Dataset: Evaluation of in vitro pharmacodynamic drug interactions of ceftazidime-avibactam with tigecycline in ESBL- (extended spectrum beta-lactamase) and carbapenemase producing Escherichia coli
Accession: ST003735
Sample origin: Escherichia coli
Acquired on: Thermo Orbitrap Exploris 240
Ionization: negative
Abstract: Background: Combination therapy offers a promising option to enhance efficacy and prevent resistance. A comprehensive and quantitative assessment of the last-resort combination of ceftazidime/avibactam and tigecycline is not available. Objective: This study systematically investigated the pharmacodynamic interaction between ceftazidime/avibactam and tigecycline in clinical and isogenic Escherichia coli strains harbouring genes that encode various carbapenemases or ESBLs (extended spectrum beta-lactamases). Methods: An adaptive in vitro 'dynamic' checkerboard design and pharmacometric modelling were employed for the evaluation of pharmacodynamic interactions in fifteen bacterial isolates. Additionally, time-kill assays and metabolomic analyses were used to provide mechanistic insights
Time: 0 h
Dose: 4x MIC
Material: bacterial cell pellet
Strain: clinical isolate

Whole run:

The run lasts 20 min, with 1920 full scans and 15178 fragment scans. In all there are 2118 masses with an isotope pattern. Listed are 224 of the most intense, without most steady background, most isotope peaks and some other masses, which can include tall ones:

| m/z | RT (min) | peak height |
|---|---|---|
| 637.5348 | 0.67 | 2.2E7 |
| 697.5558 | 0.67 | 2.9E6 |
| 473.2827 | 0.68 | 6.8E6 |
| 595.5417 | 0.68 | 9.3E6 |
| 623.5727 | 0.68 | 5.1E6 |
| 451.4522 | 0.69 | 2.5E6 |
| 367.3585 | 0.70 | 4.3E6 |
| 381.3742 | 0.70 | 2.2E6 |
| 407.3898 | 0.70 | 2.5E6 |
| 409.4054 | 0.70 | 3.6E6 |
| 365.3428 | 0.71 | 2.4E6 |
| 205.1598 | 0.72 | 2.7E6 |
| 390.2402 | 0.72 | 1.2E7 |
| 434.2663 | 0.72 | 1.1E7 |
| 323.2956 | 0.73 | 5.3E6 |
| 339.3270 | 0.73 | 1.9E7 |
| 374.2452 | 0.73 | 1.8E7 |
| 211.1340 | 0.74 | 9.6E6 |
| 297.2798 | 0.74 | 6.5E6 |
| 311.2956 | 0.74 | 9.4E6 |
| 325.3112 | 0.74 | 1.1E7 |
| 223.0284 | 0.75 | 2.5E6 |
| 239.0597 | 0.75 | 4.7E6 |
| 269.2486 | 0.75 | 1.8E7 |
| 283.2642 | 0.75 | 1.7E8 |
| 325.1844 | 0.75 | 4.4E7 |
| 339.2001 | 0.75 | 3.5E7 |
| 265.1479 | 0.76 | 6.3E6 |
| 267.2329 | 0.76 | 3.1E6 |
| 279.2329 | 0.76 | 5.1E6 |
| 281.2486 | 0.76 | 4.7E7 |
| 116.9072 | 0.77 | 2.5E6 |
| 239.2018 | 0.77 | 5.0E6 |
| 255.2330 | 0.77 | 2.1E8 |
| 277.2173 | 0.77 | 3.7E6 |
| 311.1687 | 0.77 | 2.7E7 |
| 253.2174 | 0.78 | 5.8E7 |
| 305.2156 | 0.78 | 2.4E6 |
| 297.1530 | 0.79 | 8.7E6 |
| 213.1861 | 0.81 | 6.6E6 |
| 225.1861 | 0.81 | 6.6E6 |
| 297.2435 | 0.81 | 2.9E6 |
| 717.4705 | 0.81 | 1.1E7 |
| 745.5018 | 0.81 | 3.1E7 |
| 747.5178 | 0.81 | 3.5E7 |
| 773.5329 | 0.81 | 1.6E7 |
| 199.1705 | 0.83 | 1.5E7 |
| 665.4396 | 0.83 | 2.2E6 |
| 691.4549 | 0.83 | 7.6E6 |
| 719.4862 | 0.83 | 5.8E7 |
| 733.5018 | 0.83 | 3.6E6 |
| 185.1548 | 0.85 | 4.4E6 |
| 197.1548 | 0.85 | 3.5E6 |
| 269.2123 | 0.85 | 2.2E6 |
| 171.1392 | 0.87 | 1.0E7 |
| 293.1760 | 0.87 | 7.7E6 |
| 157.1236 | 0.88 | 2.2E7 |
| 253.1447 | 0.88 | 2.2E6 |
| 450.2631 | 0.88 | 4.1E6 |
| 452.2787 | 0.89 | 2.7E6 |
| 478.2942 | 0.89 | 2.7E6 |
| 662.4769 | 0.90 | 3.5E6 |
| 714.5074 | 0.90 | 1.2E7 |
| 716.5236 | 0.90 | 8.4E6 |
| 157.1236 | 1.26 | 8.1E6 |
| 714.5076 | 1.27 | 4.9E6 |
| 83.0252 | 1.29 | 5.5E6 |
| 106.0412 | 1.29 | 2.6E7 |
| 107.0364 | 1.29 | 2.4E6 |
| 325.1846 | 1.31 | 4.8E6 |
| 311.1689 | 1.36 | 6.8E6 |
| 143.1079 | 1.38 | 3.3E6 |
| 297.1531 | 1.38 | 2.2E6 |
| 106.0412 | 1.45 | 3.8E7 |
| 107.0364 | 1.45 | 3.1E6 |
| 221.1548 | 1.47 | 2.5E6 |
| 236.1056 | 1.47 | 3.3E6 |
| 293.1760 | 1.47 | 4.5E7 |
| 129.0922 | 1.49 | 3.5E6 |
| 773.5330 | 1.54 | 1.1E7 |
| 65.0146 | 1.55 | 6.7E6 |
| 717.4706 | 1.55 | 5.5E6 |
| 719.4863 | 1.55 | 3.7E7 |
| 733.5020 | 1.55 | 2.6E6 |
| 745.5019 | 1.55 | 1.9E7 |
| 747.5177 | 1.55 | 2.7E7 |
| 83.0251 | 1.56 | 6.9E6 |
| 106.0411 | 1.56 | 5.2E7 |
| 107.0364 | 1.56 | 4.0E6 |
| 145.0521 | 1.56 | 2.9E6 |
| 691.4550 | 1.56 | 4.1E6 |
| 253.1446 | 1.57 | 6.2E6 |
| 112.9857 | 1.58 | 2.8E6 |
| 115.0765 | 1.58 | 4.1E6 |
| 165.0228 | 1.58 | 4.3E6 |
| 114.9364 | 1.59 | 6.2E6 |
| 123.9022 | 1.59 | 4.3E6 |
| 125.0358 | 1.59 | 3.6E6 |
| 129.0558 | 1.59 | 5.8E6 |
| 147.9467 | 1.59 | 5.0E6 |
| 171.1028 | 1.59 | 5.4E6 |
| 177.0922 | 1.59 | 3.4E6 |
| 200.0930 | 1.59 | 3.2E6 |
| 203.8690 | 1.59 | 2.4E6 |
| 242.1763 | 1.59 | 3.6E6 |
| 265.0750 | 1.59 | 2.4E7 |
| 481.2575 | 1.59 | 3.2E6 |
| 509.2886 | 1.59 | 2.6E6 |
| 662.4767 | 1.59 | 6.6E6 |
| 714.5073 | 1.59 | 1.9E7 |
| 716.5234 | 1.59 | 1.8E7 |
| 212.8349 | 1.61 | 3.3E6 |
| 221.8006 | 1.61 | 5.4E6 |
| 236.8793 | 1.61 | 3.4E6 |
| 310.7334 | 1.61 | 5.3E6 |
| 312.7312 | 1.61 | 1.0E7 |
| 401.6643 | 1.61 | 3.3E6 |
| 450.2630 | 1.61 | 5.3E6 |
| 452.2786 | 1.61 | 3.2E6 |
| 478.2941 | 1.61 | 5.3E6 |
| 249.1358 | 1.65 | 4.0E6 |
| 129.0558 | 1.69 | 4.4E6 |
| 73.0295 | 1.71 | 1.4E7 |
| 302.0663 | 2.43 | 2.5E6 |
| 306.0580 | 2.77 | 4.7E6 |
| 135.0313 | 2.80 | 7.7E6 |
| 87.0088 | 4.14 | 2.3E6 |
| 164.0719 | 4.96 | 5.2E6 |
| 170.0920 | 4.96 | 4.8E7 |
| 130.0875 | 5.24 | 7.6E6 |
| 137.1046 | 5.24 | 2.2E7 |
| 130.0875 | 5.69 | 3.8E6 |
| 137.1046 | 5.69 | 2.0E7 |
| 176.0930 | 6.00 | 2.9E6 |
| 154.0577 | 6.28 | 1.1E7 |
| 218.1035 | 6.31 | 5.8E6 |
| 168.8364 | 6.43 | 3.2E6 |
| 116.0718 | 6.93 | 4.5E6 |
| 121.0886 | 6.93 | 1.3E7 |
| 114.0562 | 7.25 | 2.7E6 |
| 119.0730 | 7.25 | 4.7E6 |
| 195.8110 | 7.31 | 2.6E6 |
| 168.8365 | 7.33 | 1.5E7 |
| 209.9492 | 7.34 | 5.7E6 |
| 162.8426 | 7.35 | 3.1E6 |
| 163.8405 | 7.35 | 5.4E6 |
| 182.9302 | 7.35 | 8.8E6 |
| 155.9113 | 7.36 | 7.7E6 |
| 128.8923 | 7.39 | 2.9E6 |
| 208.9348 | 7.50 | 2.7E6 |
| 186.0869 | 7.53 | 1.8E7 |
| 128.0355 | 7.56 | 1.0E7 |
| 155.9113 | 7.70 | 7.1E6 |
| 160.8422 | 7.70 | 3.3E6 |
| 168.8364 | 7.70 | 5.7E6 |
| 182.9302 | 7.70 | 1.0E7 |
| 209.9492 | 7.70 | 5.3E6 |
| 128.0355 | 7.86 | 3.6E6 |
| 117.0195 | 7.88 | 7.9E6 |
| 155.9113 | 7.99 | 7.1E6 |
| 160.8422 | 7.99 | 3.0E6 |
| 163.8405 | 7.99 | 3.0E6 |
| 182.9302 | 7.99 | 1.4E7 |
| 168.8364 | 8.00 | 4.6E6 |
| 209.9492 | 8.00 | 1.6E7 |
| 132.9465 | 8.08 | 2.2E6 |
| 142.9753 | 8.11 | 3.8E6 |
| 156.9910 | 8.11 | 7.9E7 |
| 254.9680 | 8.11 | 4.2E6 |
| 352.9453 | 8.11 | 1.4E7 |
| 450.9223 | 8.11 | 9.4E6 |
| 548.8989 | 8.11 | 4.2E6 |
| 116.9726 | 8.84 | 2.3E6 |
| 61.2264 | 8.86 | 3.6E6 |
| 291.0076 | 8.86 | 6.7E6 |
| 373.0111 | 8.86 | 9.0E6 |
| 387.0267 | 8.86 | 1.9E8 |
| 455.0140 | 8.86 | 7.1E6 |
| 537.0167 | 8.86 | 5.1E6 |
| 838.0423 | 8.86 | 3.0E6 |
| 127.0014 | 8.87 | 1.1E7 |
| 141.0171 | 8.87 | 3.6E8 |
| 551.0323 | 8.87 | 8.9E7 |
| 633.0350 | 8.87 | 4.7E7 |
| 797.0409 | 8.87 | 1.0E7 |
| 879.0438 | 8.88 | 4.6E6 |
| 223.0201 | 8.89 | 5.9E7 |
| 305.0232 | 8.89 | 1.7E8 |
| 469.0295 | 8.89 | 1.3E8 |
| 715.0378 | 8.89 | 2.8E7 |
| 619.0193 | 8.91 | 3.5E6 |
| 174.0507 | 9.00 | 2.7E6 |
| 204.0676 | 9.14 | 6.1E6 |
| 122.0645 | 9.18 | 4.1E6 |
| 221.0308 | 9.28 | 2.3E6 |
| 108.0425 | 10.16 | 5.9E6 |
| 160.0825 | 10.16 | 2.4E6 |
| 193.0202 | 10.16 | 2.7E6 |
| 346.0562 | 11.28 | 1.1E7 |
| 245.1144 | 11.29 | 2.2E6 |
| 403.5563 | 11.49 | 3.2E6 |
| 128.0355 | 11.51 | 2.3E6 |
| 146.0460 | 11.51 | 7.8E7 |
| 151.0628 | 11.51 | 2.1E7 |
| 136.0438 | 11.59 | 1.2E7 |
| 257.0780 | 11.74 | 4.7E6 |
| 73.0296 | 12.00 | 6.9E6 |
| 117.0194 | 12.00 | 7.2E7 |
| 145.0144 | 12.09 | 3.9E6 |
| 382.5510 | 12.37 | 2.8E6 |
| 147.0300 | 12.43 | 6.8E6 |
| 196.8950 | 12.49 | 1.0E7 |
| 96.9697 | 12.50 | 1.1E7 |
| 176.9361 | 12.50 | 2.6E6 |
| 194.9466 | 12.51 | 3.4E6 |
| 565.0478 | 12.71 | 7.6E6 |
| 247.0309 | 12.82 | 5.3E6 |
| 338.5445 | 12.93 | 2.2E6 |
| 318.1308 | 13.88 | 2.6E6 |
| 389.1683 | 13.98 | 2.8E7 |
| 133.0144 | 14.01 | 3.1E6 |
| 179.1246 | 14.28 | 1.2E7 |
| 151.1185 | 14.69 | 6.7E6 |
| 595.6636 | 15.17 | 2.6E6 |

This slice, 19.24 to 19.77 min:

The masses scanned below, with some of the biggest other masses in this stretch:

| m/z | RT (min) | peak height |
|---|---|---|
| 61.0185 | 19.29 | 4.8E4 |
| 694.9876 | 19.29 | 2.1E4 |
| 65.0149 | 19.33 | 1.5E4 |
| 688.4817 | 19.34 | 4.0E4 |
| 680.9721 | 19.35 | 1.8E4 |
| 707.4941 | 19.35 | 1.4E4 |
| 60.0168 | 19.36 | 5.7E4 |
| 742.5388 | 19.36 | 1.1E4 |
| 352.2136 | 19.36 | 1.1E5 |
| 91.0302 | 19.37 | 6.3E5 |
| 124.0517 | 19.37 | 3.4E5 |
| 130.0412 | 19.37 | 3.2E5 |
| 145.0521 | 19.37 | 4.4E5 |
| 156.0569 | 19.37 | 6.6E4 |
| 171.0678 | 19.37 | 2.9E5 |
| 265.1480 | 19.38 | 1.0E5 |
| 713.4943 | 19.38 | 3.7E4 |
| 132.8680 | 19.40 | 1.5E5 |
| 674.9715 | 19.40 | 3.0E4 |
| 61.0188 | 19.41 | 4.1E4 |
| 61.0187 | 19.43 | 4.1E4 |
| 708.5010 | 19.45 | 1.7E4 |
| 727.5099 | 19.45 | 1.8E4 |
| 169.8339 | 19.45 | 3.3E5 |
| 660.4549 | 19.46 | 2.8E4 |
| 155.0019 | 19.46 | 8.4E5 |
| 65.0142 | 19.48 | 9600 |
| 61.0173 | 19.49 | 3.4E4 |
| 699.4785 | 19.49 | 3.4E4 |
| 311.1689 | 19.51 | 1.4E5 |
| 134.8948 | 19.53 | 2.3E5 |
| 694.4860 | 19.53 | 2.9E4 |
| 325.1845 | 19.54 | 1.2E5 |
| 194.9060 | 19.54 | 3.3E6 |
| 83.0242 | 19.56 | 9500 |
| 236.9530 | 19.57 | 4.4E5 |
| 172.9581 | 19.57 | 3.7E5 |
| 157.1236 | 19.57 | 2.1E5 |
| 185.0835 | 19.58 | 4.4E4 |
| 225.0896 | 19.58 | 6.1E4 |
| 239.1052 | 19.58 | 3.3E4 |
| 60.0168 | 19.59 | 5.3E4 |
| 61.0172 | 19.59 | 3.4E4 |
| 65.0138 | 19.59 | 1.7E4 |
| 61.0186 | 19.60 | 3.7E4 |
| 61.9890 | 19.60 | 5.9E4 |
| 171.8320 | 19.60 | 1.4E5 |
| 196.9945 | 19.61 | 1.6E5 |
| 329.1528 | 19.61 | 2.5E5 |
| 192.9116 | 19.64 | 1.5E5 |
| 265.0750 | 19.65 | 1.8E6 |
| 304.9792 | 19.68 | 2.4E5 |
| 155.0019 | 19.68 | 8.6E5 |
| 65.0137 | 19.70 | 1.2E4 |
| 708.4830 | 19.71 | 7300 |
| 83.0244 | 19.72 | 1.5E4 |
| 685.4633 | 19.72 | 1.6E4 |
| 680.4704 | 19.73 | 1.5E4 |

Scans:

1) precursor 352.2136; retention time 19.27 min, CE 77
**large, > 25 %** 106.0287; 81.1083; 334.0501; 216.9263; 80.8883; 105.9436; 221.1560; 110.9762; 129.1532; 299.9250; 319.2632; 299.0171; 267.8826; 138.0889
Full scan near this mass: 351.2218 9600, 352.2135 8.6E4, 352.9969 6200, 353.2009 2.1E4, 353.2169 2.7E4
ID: Best ion formula, uncertain: C19H30NO5-. This scan alone may not settle the call. Much of the strong signal is not assigned to this ion.

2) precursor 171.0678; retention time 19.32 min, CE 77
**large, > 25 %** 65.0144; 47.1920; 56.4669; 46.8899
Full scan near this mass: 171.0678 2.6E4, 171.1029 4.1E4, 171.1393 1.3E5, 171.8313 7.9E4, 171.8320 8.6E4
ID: Composition C9H7N4-; not identified further. This scan alone may not settle the call. The spectrum may be mixed.

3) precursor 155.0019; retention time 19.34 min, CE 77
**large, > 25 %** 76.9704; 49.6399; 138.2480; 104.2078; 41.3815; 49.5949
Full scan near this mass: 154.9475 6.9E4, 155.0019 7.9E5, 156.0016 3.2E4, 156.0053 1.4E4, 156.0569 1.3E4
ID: Composition C3H7O5S-; not identified further. This scan alone may not settle the call.

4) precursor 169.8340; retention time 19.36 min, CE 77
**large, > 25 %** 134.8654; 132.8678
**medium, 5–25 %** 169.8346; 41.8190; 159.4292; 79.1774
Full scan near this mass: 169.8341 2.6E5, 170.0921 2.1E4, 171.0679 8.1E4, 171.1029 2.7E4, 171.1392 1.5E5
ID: Reads as inorganic or metal-containing ion. This scan alone may not settle the call.

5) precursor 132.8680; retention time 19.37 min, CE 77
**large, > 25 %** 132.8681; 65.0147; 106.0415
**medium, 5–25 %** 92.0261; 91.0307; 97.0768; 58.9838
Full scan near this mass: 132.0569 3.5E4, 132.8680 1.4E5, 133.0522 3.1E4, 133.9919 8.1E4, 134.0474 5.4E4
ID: No confident match or formula.

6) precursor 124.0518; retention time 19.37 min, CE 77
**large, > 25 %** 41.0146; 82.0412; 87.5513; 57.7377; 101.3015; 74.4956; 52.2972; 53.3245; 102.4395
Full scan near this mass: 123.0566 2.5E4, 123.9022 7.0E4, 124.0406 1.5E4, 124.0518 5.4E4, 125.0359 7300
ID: Composition C5H6N3O-; not identified further. This scan alone may not settle the call. The spectrum may be mixed.

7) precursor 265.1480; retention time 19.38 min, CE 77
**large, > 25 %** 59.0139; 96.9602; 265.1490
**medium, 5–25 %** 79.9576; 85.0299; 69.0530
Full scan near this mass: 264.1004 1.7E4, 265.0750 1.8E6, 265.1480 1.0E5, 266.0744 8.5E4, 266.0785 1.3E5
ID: Ion C12H25O4S-, likely [M-H]- of C12H26O4S; structure open. Likely class: Organic sulfuric acids and derivatives.
Ranked candidates for C12H26O4S [M-H]-:
Dodecyl sulfate, CCCCCCCCCCCCOS(=O)(=O)O (26%)
not listed (74%)
Fragment ions:
m/z 265.1490 C12H25O4S- (precursor)
m/z 96.9602 HO4S-
m/z 85.0299 C4H5O2-
m/z 59.0139 C2H3O2-

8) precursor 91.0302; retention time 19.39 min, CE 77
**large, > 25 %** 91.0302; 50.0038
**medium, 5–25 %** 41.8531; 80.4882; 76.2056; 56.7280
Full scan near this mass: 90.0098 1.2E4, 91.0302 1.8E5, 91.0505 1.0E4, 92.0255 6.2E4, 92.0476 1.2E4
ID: Composition C5H3N2-; not identified further. This scan alone may not settle the call.

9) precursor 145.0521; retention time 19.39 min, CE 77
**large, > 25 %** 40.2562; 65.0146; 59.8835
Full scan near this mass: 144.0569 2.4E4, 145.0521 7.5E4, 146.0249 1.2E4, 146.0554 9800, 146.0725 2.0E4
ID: Composition C7H5N4-; not identified further. This scan alone may not settle the call. Much of the strong signal is not assigned to this ion.

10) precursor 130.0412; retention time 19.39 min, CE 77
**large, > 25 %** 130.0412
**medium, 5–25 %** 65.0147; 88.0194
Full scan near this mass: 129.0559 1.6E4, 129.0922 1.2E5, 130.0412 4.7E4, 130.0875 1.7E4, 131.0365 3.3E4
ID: Ion C7H4N3-, likely [M-H]- of C7H5N3; structure open.
Fragment ions:
m/z 130.0412 C7H4N3- (precursor)
m/z 65.0147 C3HN2- (C4H3N lost)

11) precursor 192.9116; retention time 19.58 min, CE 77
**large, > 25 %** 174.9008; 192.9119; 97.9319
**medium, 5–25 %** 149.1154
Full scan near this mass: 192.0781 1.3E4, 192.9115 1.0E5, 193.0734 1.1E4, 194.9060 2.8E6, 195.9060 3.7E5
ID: Reads as inorganic or metal-containing ion. This scan alone may not settle the call.

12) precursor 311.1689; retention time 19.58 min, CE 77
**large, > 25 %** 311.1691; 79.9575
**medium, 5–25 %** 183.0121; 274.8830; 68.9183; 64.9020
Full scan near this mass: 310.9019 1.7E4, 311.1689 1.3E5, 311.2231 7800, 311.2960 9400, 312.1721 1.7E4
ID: Ion C17H27O3S-, likely [M-H]- of C17H28O3S; structure open. Likely class: Benzene and substituted derivatives.
Ranked candidates for C17H28O3S [M-H]-:
C11-LAS, CCCCCCC(CCCC)c1ccc(S(=O)(=O)O)cc1 (6%)
4-undecylbenzenesulfonic acid, CCCCCCCCCCCc1ccc(S(=O)(=O)O)cc1 (5%)
4-undecan-3-ylbenzenesulfonic acid, CCCCCCCCC(CC)c1ccc(S(=O)(=O)O)cc1 (4%)
not listed (85%)
Fragment ions:
m/z 311.1691 C17H27O3S- (precursor)
m/z 183.0121 C8H7O3S-

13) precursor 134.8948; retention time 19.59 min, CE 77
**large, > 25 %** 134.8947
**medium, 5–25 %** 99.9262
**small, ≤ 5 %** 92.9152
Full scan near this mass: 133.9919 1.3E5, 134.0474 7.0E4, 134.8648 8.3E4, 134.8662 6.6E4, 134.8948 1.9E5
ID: Reads as inorganic or metal-containing ion. This scan alone may not settle the call.

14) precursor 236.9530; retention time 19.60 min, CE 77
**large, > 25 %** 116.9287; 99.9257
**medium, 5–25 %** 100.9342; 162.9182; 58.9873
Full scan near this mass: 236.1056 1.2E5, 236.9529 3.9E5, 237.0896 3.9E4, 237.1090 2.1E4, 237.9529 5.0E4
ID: Reads as inorganic or metal-containing ion. This scan alone may not settle the call.

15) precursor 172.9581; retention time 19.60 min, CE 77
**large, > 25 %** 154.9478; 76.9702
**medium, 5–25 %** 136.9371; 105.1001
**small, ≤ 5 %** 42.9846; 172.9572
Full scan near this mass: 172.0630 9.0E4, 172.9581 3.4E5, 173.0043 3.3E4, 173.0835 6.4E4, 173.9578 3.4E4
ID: Best ion formula, uncertain: C2H5O5S2-. This scan alone may not settle the call.
Fragment ions:
m/z 172.9572 C2H5O5S2- (precursor)
m/z 154.9478 C2H3O4S2- (H2O lost)
m/z 136.9371 C2HO3S2- (2 H2O lost)
m/z 76.9702 CHO2S- (CH4O3S lost)

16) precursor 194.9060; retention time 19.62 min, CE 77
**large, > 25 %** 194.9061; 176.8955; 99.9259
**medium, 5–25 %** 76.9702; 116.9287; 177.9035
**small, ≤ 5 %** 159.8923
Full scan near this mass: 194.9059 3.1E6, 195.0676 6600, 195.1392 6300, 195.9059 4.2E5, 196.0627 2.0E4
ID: Reads as inorganic or metal-containing ion.

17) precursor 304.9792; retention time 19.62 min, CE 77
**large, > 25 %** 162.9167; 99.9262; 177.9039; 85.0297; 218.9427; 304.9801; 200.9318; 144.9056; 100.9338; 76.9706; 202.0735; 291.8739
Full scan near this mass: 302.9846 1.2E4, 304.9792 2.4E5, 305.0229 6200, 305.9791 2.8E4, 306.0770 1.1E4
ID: Reads as inorganic or metal-containing ion.

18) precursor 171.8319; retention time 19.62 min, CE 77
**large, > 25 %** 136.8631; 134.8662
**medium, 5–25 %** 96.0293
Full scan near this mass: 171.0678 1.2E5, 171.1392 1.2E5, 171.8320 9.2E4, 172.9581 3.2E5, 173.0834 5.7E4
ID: Reads as inorganic or metal-containing ion. This scan alone may not settle the call. The spectrum may be mixed.

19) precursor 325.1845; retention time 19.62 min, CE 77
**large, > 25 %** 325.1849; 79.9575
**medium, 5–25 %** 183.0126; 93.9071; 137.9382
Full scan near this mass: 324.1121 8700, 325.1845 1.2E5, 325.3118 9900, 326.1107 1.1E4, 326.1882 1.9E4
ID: Ion C18H29O3S-, likely [M-H]- of C18H30O3S; structure open. Likely class: Benzene and substituted derivatives.
Fragment ions:
m/z 325.1849 C18H29O3S- (precursor)
m/z 183.0126 C8H7O3S-

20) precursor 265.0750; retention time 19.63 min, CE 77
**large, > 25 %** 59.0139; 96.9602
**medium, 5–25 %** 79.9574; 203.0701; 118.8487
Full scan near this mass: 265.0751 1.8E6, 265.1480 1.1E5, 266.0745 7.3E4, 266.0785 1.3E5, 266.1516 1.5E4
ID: Best ion formula, uncertain: C10H17O6S-. This scan alone may not settle the call.
Fragment ions:
m/z 96.9602 HO4S-
m/z 59.0139 C2H3O2-

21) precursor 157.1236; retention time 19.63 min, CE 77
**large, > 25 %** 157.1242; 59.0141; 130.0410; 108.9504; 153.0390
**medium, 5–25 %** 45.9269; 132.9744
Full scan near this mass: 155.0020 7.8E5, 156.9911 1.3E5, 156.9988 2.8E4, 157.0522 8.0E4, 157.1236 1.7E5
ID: Ion C9H17O2-, likely [M-H]- of C9H18O2; structure open. The spectrum may be mixed.

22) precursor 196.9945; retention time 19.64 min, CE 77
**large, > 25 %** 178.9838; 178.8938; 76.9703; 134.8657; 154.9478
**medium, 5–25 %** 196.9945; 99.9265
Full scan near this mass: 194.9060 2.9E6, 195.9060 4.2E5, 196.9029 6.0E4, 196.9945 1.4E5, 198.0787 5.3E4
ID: Reads as inorganic or metal-containing ion. The spectrum may be mixed.

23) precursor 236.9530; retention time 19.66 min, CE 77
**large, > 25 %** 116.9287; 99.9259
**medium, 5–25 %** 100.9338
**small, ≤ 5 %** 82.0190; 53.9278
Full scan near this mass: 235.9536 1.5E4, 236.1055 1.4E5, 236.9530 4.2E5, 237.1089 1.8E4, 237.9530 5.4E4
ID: Reads as inorganic or metal-containing ion. This scan alone may not settle the call.

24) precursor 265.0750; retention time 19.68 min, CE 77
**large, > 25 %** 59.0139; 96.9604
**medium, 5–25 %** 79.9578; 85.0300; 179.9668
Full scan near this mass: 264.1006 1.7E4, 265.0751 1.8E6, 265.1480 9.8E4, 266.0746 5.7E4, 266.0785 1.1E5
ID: Ion C10H17O6S-, likely [M-H]- of C10H18O6S; structure open. This scan alone may not settle the call.
Fragment ions:
m/z 96.9604 HO4S-
m/z 85.0300 C4H5O2-
m/z 59.0139 C2H3O2-

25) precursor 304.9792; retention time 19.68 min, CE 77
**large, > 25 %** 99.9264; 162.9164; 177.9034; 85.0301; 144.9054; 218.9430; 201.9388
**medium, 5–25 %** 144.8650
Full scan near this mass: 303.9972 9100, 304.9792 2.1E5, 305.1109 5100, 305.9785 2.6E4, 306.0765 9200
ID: Reads as inorganic or metal-containing ion.

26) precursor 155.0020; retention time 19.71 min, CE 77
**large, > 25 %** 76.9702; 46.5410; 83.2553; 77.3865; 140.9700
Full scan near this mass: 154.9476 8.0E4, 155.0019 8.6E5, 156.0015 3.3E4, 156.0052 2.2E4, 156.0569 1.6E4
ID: Best ion formula, uncertain: C3H7O5S-. This scan alone may not settle the call.

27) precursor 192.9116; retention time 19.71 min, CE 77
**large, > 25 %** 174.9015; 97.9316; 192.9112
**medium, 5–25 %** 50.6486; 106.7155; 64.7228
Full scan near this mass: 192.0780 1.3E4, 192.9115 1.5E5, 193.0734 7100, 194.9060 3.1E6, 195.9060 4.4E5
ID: Reads as inorganic or metal-containing ion. This scan alone may not settle the call.

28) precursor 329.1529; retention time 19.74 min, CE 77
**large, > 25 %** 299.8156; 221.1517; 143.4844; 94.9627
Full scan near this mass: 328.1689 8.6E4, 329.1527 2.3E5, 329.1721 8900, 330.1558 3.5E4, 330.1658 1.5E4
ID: Best ion formula, uncertain: C17H26ClO4-. This scan alone may not settle the call. Much of the strong signal is not assigned to this ion.

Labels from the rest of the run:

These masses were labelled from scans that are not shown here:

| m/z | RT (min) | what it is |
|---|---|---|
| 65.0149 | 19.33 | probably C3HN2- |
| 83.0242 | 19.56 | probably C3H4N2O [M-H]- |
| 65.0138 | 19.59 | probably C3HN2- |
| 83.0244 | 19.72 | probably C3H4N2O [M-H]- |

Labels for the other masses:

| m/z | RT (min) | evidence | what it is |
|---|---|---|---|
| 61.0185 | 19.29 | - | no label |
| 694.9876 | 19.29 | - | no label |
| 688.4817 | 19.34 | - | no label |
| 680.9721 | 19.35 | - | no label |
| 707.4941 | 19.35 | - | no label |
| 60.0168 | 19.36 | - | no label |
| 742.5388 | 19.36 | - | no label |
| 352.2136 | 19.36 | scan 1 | tentatively C19H30NO5- (the spectrum may be mixed) |
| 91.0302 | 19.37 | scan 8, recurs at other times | probably C5H3N2- (perhaps background, or a peak's tail) |
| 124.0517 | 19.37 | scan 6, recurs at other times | probably C5H6N3O- (the spectrum may be mixed) (perhaps background, or a peak's tail) |
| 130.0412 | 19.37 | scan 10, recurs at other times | probably C7H5N3 [M-H]- (perhaps background, or a peak's tail) |
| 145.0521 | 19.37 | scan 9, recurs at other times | probably C7H5N4- (the spectrum may be mixed) (perhaps background, or a peak's tail) |
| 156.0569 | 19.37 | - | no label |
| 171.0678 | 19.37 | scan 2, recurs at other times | probably C9H7N4- (the spectrum may be mixed) (perhaps background, or a peak's tail) |
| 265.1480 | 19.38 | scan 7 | probably C12H26O4S [M-H]- |
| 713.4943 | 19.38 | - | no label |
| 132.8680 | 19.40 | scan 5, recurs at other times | no label (perhaps background, or a peak's tail) |
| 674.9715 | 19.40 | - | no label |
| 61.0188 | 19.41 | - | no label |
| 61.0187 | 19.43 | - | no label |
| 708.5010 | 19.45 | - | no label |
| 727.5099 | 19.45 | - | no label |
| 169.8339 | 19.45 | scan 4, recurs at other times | probably an inorganic or metal-containing ion (perhaps background, or a peak's tail) |
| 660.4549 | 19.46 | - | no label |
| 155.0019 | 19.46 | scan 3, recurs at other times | probably C3H7O5S- (perhaps background, or a peak's tail) |
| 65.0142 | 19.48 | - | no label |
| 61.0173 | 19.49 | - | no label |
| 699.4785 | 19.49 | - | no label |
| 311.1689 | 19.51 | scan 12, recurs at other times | probably C17H28O3S [M-H]- (perhaps background, or a peak's tail) |
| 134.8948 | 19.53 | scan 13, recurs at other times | probably an inorganic or metal-containing ion (perhaps background, or a peak's tail) |
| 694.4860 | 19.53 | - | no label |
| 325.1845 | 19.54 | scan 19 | probably C18H30O3S [M-H]- |
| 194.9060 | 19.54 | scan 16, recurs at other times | probably an inorganic or metal-containing ion (perhaps background, or a peak's tail) |
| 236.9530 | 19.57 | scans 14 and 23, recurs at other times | probably an inorganic or metal-containing ion (perhaps background, or a peak's tail) |
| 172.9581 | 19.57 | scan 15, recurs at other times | tentatively C2H5O5S2- (perhaps background, or a peak's tail) |
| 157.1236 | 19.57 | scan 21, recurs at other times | probably C9H18O2 [M-H]- (the spectrum may be mixed) (perhaps background, or a peak's tail) |
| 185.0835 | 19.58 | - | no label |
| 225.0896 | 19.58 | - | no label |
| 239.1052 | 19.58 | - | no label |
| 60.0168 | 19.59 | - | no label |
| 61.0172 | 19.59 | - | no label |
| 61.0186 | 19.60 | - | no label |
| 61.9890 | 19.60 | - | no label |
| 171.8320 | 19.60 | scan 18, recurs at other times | probably an inorganic or metal-containing ion (perhaps background, or a peak's tail) |
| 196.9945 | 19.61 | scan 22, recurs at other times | probably an inorganic or metal-containing ion (perhaps background, or a peak's tail) |
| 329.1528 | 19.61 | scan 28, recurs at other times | tentatively C17H26ClO4- (the spectrum may be mixed) (perhaps background, or a peak's tail) |
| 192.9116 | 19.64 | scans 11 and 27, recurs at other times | probably an inorganic or metal-containing ion (perhaps background, or a peak's tail) |
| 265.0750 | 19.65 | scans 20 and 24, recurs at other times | probably C10H18O6S [M-H]- (perhaps background, or a peak's tail) |
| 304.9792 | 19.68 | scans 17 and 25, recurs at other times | probably an inorganic or metal-containing ion (perhaps background, or a peak's tail) |
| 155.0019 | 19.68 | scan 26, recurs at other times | tentatively C3H7O5S- (perhaps background, or a peak's tail) |
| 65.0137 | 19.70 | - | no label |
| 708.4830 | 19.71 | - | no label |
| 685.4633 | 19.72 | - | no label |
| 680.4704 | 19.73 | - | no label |